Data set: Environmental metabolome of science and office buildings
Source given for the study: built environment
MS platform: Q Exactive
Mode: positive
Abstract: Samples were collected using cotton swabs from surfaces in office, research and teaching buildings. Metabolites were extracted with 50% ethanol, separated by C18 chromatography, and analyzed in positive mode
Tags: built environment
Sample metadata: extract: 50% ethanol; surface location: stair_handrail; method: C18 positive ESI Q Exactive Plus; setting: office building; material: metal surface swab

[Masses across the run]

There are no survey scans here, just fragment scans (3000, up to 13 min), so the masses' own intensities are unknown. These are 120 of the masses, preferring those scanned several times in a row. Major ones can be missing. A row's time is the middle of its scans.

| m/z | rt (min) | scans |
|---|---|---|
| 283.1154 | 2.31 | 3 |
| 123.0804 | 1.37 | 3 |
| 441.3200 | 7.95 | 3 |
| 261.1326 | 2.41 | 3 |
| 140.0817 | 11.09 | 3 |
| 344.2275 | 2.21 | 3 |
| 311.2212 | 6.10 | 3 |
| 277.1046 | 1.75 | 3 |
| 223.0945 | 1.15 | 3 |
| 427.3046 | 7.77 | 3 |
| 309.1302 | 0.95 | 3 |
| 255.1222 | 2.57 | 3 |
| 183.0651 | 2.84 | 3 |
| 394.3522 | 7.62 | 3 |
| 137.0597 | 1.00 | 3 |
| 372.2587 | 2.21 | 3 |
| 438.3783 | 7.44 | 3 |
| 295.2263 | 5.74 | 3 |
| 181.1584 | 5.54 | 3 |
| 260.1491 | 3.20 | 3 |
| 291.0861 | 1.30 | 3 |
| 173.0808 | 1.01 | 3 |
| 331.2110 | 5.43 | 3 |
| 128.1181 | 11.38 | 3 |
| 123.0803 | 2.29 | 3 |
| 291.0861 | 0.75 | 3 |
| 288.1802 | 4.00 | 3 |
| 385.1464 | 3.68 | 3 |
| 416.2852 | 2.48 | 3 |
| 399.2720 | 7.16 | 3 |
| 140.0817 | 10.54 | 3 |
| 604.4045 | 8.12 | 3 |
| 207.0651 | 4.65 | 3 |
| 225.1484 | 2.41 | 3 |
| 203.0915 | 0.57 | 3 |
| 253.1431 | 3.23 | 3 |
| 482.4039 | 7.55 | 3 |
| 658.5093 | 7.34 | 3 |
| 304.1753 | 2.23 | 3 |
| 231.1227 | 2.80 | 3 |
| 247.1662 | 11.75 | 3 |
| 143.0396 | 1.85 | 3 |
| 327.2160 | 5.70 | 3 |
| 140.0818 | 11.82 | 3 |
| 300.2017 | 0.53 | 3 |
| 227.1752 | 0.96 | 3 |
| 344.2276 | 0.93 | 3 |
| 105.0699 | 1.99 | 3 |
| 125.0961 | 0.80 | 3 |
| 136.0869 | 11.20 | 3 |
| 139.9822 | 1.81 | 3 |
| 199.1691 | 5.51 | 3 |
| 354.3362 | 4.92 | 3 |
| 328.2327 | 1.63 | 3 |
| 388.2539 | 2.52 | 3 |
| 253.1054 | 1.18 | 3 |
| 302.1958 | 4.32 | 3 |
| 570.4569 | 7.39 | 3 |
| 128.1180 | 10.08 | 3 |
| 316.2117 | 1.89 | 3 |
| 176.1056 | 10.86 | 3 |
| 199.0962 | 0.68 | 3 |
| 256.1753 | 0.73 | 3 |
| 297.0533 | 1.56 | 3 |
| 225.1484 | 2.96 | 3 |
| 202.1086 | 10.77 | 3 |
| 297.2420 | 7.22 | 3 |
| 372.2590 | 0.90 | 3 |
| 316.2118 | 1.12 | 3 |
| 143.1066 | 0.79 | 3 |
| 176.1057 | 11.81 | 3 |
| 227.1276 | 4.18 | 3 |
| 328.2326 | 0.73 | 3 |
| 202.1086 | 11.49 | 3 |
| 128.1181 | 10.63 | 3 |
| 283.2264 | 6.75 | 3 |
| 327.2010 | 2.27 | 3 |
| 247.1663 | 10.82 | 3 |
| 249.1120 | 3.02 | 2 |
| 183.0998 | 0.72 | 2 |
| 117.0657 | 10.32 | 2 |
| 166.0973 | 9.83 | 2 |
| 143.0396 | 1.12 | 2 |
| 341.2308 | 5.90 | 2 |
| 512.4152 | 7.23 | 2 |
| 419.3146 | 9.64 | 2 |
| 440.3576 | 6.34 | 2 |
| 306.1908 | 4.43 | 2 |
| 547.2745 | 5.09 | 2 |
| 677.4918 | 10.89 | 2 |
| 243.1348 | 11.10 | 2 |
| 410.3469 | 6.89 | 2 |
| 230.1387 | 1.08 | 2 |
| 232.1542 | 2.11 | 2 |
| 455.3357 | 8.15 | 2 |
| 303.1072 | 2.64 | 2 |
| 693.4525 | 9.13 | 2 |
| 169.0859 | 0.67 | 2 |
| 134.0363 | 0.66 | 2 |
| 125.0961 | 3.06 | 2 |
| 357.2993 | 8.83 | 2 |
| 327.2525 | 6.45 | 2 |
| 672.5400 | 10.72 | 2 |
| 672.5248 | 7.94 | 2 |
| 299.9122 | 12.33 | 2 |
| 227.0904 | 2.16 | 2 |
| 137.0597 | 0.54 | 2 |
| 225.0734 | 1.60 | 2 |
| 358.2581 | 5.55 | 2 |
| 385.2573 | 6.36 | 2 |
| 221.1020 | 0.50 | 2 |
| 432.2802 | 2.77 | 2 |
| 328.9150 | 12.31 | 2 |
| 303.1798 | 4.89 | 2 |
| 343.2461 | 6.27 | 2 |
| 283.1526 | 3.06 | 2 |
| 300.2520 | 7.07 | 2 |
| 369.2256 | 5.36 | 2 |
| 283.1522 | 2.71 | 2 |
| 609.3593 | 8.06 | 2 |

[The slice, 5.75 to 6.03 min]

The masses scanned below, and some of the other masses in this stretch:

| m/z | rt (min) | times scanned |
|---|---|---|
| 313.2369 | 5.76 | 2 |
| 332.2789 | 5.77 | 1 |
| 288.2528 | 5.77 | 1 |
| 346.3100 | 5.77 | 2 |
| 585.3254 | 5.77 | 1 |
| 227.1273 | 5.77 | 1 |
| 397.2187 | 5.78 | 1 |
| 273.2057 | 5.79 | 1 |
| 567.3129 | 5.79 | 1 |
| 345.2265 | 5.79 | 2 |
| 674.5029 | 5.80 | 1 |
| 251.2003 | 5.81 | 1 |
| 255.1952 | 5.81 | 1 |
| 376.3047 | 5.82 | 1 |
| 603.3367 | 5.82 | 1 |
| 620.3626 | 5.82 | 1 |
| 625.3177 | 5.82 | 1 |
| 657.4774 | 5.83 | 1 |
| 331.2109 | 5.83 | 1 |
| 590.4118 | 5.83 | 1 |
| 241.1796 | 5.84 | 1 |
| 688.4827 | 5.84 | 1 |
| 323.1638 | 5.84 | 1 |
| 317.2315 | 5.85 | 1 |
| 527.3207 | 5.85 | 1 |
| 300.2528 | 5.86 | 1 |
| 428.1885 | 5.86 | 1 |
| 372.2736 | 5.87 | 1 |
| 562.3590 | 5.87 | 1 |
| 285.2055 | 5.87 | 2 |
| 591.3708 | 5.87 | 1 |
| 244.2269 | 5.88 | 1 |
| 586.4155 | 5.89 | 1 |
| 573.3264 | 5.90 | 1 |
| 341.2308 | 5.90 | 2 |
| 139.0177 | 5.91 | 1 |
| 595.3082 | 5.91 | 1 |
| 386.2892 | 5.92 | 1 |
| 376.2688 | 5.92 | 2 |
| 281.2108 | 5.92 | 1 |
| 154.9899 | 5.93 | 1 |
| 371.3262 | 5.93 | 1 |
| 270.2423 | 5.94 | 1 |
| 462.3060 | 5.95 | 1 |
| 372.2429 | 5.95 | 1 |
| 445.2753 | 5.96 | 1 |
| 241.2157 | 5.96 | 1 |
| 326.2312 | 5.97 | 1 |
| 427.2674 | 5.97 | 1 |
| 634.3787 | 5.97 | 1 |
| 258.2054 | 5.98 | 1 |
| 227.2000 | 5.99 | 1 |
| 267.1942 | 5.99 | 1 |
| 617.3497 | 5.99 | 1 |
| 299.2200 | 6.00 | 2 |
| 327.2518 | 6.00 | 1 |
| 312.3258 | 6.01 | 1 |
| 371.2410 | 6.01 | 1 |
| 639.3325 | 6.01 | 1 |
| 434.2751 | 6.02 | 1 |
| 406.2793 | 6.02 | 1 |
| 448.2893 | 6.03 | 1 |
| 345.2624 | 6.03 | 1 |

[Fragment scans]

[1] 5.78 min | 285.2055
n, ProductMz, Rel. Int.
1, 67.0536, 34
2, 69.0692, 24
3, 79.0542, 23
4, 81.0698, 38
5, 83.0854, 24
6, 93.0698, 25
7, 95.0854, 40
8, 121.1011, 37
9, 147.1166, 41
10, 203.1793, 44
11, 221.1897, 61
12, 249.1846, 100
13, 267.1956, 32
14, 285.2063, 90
Precursor loses H2O to 267.1956, 2 H2O to 249.1846, CH2O2 + H2O to 221.1897. Peaks explained: 249.1846 C16H25O2+, 221.1897 C15H25O+, 203.1793 C15H23+, 147.1166 C11H15+, 95.0854 C7H11+, 81.0698 C6H9+. Ion formula C16H29O4+; adduct and structure open.

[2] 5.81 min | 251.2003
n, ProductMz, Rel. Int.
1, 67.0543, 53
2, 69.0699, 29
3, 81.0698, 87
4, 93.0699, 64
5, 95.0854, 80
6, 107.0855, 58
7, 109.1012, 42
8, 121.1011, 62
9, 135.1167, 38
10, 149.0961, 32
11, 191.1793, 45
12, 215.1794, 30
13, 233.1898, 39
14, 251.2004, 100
Fragments: 121.1011 C9H13+, 107.0855 C8H11+, 95.0854 C7H11+, 93.0699 C7H9+, 81.0698 C6H9+, 67.0543 C5H7+. C16H27O2+; most likely C16H26O2 as [M+H]+. No structure assigned.

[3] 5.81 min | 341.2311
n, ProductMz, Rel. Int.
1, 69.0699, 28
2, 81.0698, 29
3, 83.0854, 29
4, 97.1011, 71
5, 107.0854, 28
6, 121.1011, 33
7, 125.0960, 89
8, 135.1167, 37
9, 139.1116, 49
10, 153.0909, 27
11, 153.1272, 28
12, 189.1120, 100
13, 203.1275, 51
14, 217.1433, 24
Assigned ions: 189.1120 C9H17O4+, 139.1116 C9H15O+, 125.0960 C8H13O+, 97.1011 C7H13+. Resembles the [M+H]+ spectrum of FA 18:2;O (m/z 297.2424); the precursor differs by +CO2. Ion C19H33O5+, neutral C19H32O5. Treat the relationship as a lead only.

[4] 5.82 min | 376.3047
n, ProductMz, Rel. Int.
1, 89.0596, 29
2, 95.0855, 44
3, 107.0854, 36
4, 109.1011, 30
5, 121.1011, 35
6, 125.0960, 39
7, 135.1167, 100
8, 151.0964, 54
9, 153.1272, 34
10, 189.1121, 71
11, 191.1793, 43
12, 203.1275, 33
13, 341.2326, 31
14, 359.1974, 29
Peaks explained: 191.1793 C14H23+, 189.1121 C9H17O4+, 151.0964 C6H15O4+, 135.1167 C10H15+, 125.0960 C8H13O+, 95.0855 C7H11+. C20H42NO5+; most likely C20H38O5 as [M+NH4]+. No structure assigned.

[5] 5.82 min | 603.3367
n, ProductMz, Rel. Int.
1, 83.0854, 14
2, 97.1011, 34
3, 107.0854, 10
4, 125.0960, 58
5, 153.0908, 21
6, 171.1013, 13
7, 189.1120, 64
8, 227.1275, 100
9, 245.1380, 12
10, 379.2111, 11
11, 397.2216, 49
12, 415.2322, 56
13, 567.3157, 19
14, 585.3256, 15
Precursor loses H2O to 585.3256, 2 H2O to 567.3157. Fragments: 227.1275 C12H19O4+, 189.1120 C9H17O4+, 125.0960 C8H13O+. Ion formula probably C30H51O12+.

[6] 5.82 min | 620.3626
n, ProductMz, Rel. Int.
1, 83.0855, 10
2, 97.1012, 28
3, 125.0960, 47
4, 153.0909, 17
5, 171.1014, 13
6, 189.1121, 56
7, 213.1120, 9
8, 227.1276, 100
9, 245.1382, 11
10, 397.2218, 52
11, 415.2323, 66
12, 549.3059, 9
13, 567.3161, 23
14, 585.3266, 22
Precursor loses H2O + NH3 to 585.3266. Assigned ions: 415.2323 C21H35O8+, 397.2218 C21H33O7+, 227.1276 C12H19O4+, 189.1121 C9H17O4+, 125.0960 C8H13O+, 97.1012 C7H13+. Ion formula probably C30H54NO12+.

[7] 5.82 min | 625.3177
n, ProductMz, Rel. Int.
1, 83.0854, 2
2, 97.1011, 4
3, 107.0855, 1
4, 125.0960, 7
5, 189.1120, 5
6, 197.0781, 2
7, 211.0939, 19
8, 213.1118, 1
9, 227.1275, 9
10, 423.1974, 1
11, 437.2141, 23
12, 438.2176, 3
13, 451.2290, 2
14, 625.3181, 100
Fragment formulas: 437.2141 C21H34NaO8+, 227.1275 C12H19O4+, 211.0939 C9H16NaO4+, 189.1120 C9H17O4+, 125.0960 C8H13O+, 97.1011 C7H13+. Ion formula probably C30H50NaO12+.

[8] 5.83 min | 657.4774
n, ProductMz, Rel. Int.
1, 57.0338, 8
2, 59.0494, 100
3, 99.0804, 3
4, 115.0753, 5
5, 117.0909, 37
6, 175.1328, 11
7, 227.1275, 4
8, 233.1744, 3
Fragment formulas: 175.1328 C9H19O3+, 117.0909 C6H13O2+, 59.0494 C3H7O+. [M+H]+ of C33H68O12, probably PPG (11), CC(O)COC(C)COC(C)COC(C)COC(C)COC(C)COC(C)COC(C)COC(C)COC(C)COC(C)CO. Class: Organooxygen compounds.
Candidates for C33H68O12 [M+H]+, with the chance of each:
- PPG (11), CC(O)COC(C)COC(C)COC(C)COC(C)COC(C)COC(C)COC(C)COC(C)COC(C)COC(C)CO 0.74
- other 0.26

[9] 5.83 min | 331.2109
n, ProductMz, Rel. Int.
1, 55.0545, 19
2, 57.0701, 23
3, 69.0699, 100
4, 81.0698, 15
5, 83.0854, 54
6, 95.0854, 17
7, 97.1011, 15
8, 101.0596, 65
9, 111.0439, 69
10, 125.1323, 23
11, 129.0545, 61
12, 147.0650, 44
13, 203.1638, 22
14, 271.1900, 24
Peaks explained: 111.0439 C6H7O2+, 101.0596 C5H9O2+, 69.0699 C5H9+. C17H31O6+; most likely C17H30O6 as [M+H]+. No structure assigned.

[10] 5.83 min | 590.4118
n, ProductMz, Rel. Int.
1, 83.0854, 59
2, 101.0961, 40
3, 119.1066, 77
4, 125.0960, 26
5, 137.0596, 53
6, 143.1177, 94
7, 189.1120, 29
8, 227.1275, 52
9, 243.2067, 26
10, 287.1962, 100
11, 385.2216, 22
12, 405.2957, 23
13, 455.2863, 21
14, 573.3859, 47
Precursor loses NH3 to 573.3859. By mass alone: 143.1177 C7H15N2O+, 125.0960 C8H13O+, 119.1066 C6H15O2+, 101.0961 C6H13O+, 83.0854 C6H11+. Candidate ion formulas, none certain: C28H56N5O8+ 0.29; C31H57N3NaO6+ 0.09. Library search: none.

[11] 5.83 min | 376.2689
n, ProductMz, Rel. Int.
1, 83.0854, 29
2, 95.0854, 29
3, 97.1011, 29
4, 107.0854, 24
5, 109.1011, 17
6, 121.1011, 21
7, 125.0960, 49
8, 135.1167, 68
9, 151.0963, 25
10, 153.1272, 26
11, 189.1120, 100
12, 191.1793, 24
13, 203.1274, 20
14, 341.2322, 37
Fragments: 189.1120 C9H17O4+, 135.1167 C10H15+. C19H38NO6+; most likely C19H34O6 as [M+NH4]+. No structure assigned.

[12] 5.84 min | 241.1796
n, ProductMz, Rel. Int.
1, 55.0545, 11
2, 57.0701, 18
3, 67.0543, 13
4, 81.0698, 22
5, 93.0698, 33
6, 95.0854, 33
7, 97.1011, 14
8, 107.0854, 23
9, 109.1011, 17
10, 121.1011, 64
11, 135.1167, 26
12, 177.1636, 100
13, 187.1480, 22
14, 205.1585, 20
Fragment formulas: 177.1636 C13H21+, 121.1011 C9H13+, 95.0854 C7H11+, 93.0698 C7H9+. C14H25O3+; most likely C14H24O3 as [M+H]+. No structure assigned.

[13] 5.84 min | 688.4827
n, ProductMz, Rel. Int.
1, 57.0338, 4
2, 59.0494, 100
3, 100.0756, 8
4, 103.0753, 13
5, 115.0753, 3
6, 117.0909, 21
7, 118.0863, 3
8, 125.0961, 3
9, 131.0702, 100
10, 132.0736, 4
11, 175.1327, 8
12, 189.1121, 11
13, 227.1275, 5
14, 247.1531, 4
Fragments: 131.0702 C6H11O3+, 117.0909 C6H13O2+, 59.0494 C3H7O+. C33H70NO13+; most likely C33H66O13 as [M+NH4]+. No structure assigned. Class: Organooxygen compounds.
Candidates for C33H66O13 [M+NH4]+, with the chance of each:
- CC(O)COC(C)COC(C)COC(C)COC(C)COC(C)COC(C)COC(C)COC(C)COC(C)COC(C)C(=O)O (in silico) 0.10
- CC(O)COC(C)COC(C)COC(C)COC(C)COC(C)COC(C)COC(C)COC(C)COC(C)COCCC(=O)O 0.08
- other 0.82

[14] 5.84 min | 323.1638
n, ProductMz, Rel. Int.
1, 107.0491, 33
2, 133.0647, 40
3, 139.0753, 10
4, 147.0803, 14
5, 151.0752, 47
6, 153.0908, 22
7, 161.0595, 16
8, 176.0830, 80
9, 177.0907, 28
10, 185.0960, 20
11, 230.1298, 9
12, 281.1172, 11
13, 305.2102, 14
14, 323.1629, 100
Precursor loses C3H6 to 281.1172. Ion formula probably C21H23O3+. Another ion of the same compound would help confirm this.

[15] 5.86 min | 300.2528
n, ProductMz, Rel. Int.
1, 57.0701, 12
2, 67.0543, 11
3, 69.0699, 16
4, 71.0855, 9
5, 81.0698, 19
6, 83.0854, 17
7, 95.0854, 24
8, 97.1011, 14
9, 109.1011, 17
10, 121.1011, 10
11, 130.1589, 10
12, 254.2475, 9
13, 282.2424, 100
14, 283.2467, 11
Assigned product ions: 282.2424 C17H32NO2+, 109.1011 C8H13+, 95.0854 C7H11+, 81.0698 C6H9+. Ion formula C17H34NO3+; adduct and structure open.

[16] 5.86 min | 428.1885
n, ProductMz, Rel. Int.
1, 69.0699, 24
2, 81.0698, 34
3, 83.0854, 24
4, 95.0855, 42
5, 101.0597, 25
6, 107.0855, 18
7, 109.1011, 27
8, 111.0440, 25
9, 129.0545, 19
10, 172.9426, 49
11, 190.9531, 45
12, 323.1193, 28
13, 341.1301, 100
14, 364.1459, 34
By mass alone: 111.0440 C6H7O2+, 109.1011 C8H13+, 101.0597 C5H9O2+, 95.0855 C7H11+, 81.0698 C6H9+. No confident formula. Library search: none.

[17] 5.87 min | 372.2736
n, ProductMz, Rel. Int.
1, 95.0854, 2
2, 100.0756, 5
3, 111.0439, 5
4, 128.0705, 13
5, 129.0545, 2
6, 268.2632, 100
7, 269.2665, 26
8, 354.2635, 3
Ion formula C20H38NO5+; adduct and structure open. Another ion of the same compound would help confirm this.

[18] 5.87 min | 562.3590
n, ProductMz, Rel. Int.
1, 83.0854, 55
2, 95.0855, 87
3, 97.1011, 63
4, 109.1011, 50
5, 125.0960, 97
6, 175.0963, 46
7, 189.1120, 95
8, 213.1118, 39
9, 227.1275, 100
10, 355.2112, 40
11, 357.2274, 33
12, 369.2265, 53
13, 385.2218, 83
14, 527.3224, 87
Precursor loses H2O + NH3 to 527.3224. Fragment formulas: 227.1275 C12H19O4+, 189.1120 C9H17O4+, 125.0960 C8H13O+. Ion formula probably C28H52NO10+.

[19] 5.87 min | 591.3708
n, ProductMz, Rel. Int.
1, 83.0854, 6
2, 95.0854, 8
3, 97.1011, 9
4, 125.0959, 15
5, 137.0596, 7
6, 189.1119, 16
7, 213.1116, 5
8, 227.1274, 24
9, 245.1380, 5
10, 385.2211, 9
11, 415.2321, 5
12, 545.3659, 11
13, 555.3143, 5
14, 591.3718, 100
Precursor loses CH2O2 to 545.3659. Ion formula probably C28H56NaO11+. Another ion of the same compound would help confirm this.

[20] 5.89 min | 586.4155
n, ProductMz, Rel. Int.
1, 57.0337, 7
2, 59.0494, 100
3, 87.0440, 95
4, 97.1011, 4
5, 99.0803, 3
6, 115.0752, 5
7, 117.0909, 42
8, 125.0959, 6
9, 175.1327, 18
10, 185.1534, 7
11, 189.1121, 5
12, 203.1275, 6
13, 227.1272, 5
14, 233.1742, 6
Peaks explained: 185.1534 C11H21O2+, 175.1327 C9H19O3+, 117.0909 C6H13O2+, 87.0440 C4H7O2+, 59.0494 C3H7O+, 57.0337 C3H5O+. Ion formula probably C28H60NO11+.

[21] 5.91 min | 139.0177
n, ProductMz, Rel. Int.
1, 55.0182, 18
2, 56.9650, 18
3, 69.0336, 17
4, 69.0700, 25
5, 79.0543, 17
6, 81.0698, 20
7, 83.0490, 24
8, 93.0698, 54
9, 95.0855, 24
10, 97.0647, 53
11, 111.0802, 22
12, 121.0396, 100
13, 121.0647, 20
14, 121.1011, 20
No confident formula. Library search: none.

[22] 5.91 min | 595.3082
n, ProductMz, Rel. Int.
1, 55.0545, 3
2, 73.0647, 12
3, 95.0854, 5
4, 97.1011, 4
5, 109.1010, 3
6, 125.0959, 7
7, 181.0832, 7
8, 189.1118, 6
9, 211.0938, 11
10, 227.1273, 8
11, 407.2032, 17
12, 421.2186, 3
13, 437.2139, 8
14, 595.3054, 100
Ion formula probably C29H48NaO11+. Another ion of the same compound would help confirm this.

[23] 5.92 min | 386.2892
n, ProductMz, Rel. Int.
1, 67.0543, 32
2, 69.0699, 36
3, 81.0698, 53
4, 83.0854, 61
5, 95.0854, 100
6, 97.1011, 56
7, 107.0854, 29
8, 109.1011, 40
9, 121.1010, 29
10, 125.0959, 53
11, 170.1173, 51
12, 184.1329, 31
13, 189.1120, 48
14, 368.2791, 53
Fragments: 368.2791 C21H38NO4+, 125.0959 C8H13O+, 97.1011 C7H13+, 95.0854 C7H11+, 83.0854 C6H11+, 81.0698 C6H9+. C21H40NO5+; most likely C21H39NO5 as [M+H]+. No structure assigned.

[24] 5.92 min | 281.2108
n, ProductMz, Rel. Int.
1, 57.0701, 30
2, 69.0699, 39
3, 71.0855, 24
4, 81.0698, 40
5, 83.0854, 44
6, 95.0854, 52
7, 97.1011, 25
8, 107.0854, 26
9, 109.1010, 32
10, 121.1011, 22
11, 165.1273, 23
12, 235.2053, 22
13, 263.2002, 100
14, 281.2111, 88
Assigned ions: 263.2002 C17H27O2+, 95.0854 C7H11+, 83.0854 C6H11+, 81.0698 C6H9+. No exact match. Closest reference: FA 18:2;O3 ([M+H-2H2O]+ 293.2111), shifted by -12.0000 (-C). That gives C17H29O3+. Treat the relationship as a lead only.

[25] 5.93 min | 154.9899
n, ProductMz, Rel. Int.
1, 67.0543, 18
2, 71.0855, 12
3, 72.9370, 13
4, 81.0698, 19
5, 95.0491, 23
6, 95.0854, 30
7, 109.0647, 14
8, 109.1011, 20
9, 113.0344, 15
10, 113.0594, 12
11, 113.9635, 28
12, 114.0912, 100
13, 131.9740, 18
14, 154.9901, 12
Reads as iron adduct ion (FeC4H7N2O+). A better scan would help confirm this.

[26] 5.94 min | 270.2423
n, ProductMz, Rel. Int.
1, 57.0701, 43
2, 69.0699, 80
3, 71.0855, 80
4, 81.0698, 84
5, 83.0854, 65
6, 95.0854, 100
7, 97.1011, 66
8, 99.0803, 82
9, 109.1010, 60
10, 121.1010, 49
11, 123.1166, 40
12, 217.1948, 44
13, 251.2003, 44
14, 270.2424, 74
Ion formula C16H32NO2+; adduct and structure open.

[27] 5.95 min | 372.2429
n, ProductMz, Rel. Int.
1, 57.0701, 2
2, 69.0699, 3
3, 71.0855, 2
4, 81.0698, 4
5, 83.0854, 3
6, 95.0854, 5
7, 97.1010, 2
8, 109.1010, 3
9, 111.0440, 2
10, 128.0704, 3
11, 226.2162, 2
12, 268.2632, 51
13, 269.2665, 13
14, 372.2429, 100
By mass alone: 128.0704 C6H10NO2+, 109.1010 C8H13+, 95.0854 C7H11+, 83.0854 C6H11+, 81.0698 C6H9+. No confident formula. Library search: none.

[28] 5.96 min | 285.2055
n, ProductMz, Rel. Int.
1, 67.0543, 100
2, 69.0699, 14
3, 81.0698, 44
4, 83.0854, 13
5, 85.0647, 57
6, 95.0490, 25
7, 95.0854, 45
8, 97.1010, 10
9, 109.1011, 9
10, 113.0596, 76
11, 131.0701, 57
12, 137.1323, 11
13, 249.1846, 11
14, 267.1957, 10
Assigned product ions: 131.0701 C6H11O3+, 113.0596 C6H9O2+, 85.0647 C5H9O+, 67.0543 C5H7+. Ion formula C16H29O4+; adduct and structure open.

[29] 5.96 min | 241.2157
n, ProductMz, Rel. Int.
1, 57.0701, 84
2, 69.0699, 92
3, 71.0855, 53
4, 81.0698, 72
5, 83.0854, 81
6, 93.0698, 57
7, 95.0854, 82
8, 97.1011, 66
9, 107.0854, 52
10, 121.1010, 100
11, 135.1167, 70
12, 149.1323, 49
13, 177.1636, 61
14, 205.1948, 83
Assigned ions: 121.1010 C9H13+, 69.0699 C5H9+, 57.0701 C4H9+. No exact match. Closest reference: 16-hydroxypalmitic acid, O=C(O)CCCCCCCCCCCCCCCO ([M+H-H2O]+ 255.2319), shifted by -14.0157 (-CH2). That gives C15H29O2+. The formula is firmer than the structure.

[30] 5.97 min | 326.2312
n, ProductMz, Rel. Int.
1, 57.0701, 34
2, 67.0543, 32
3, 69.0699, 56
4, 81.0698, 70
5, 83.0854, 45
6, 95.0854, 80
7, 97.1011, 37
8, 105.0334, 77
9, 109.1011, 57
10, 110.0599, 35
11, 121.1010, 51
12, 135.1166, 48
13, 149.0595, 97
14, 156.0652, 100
C18H32NO4+; most likely C18H31NO4 as [M+H]+. No structure assigned.

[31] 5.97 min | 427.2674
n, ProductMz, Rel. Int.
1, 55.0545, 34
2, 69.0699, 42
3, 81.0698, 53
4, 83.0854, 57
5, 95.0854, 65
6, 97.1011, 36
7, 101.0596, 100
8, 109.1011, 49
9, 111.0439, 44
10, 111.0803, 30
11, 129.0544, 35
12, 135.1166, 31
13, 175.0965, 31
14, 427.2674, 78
Fragment formulas: 101.0596 C5H9O2+, 95.0854 C7H11+, 83.0854 C6H11+. C23H39O7+; most likely C23H38O7 as [M+H]+. No structure assigned.

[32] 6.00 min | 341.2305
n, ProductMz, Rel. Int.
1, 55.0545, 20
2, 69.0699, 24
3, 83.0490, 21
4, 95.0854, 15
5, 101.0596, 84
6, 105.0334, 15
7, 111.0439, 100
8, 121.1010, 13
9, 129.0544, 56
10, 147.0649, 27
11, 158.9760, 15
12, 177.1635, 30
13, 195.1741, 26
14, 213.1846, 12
Comes out with scan 11, and the two masses fit one molecule, C19H34O6, as [M+NH4]+ there and [M+H-H2O]+ here. That would make the ion C19H33O5+.

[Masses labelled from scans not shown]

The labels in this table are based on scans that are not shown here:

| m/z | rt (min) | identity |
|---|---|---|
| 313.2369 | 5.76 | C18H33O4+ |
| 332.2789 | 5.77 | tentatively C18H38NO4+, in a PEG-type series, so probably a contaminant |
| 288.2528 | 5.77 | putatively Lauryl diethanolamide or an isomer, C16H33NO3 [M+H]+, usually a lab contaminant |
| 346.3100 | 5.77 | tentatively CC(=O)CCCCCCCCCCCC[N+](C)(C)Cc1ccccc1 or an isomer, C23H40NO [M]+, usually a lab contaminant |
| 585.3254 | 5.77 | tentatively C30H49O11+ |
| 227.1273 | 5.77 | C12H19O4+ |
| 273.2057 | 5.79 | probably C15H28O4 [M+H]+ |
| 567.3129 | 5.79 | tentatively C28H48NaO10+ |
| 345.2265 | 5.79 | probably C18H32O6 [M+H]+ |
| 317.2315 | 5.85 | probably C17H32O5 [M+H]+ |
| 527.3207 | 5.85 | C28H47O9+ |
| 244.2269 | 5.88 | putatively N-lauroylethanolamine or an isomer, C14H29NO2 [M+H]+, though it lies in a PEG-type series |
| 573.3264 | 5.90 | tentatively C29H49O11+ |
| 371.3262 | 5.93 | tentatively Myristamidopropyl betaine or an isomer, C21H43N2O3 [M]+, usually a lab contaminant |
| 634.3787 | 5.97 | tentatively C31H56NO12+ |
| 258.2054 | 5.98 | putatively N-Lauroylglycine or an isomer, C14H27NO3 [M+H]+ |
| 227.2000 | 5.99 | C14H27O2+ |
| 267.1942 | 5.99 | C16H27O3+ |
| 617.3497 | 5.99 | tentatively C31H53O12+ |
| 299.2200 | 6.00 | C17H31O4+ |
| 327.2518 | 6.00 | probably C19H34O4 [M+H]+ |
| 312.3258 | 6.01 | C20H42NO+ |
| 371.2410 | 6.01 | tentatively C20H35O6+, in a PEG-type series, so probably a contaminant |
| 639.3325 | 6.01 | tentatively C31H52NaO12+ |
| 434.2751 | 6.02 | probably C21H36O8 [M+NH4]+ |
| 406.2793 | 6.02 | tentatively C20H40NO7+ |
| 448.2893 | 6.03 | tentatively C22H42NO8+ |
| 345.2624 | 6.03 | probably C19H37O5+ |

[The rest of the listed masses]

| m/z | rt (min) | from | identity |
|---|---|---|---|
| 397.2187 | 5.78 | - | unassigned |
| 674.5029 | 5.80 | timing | probably [M+NH4]+ of the molecule that gives 657.4774 (likely PPG (11)), usually a lab contaminant |
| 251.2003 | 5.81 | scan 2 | probably C16H26O2 [M+H]+ |
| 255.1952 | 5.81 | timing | probably [M+H-H2O]+ of the molecule that gives 273.2057 (C15H28O4) |
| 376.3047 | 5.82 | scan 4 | probably C20H38O5 [M+NH4]+, in a PEG-type series, so probably a contaminant |
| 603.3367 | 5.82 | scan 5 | tentatively C30H51O12+ |
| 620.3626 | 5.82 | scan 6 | tentatively C30H54NO12+ |
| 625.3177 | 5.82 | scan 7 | tentatively C30H50NaO12+ |
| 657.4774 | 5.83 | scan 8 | likely PPG (11), C33H68O12 [M+H]+, usually a lab contaminant |
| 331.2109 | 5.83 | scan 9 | probably C17H30O6 [M+H]+ |
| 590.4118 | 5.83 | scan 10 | unassigned |
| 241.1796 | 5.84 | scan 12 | probably C14H24O3 [M+H]+ |
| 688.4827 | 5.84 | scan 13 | probably C33H66O13 [M+NH4]+ |
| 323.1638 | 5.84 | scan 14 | tentatively C21H23O3+ |
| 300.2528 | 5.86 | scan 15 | C17H34NO3+ |
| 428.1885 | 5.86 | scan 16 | unassigned |
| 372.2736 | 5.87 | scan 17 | probably C20H38NO5+ |
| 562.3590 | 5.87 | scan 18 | tentatively C28H52NO10+ |
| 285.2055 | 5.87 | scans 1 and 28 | C16H29O4+ |
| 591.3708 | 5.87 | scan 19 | tentatively C28H56NaO11+ |
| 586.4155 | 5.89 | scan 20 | tentatively C28H60NO11+ |
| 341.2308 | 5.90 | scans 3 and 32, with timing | probably [M+H-H2O]+ of the molecule that gives 376.2688 (C19H34O6) |
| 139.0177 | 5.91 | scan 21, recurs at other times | unassigned (perhaps background, or a peak's tail) |
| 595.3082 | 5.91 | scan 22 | tentatively C29H48NaO11+ |
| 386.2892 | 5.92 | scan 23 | probably C21H39NO5 [M+H]+ |
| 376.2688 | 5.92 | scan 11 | probably C19H34O6 [M+NH4]+ |
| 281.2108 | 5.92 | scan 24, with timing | probably [M+H-2H2O]+ of the molecule that gives 317.2315 (C17H32O5) |
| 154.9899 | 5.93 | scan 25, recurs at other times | probably an iron adduct ion (perhaps background, or a peak's tail) |
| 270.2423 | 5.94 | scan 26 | C16H32NO2+ |
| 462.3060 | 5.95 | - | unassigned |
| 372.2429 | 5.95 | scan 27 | unassigned |
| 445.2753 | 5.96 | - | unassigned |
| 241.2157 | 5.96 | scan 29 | C15H29O2+ |
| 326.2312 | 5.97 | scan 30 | probably C18H31NO4 [M+H]+ |
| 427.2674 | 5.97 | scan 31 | probably C23H38O7 [M+H]+ |

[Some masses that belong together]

- At 5.79 min, 2 masses probably come from one molecule, C15H28O4: 273.2057 [M+H]+ and 255.1952 [M+H-H2O]+.
- At 5.83 min, 2 masses probably come from one molecule, likely PPG (11) (C33H68O12), usually a lab contaminant: 657.4774 [M+H]+ and 674.5029 [M+NH4]+.
- At 5.85 min, 2 masses probably come from one molecule, C17H32O5: 317.2315 [M+H]+ and 281.2108 [M+H-2H2O]+.
- At 5.92 min, 2 masses probably come from one molecule, C19H34O6: 376.2688 [M+NH4]+ and 341.2308 [M+H-H2O]+.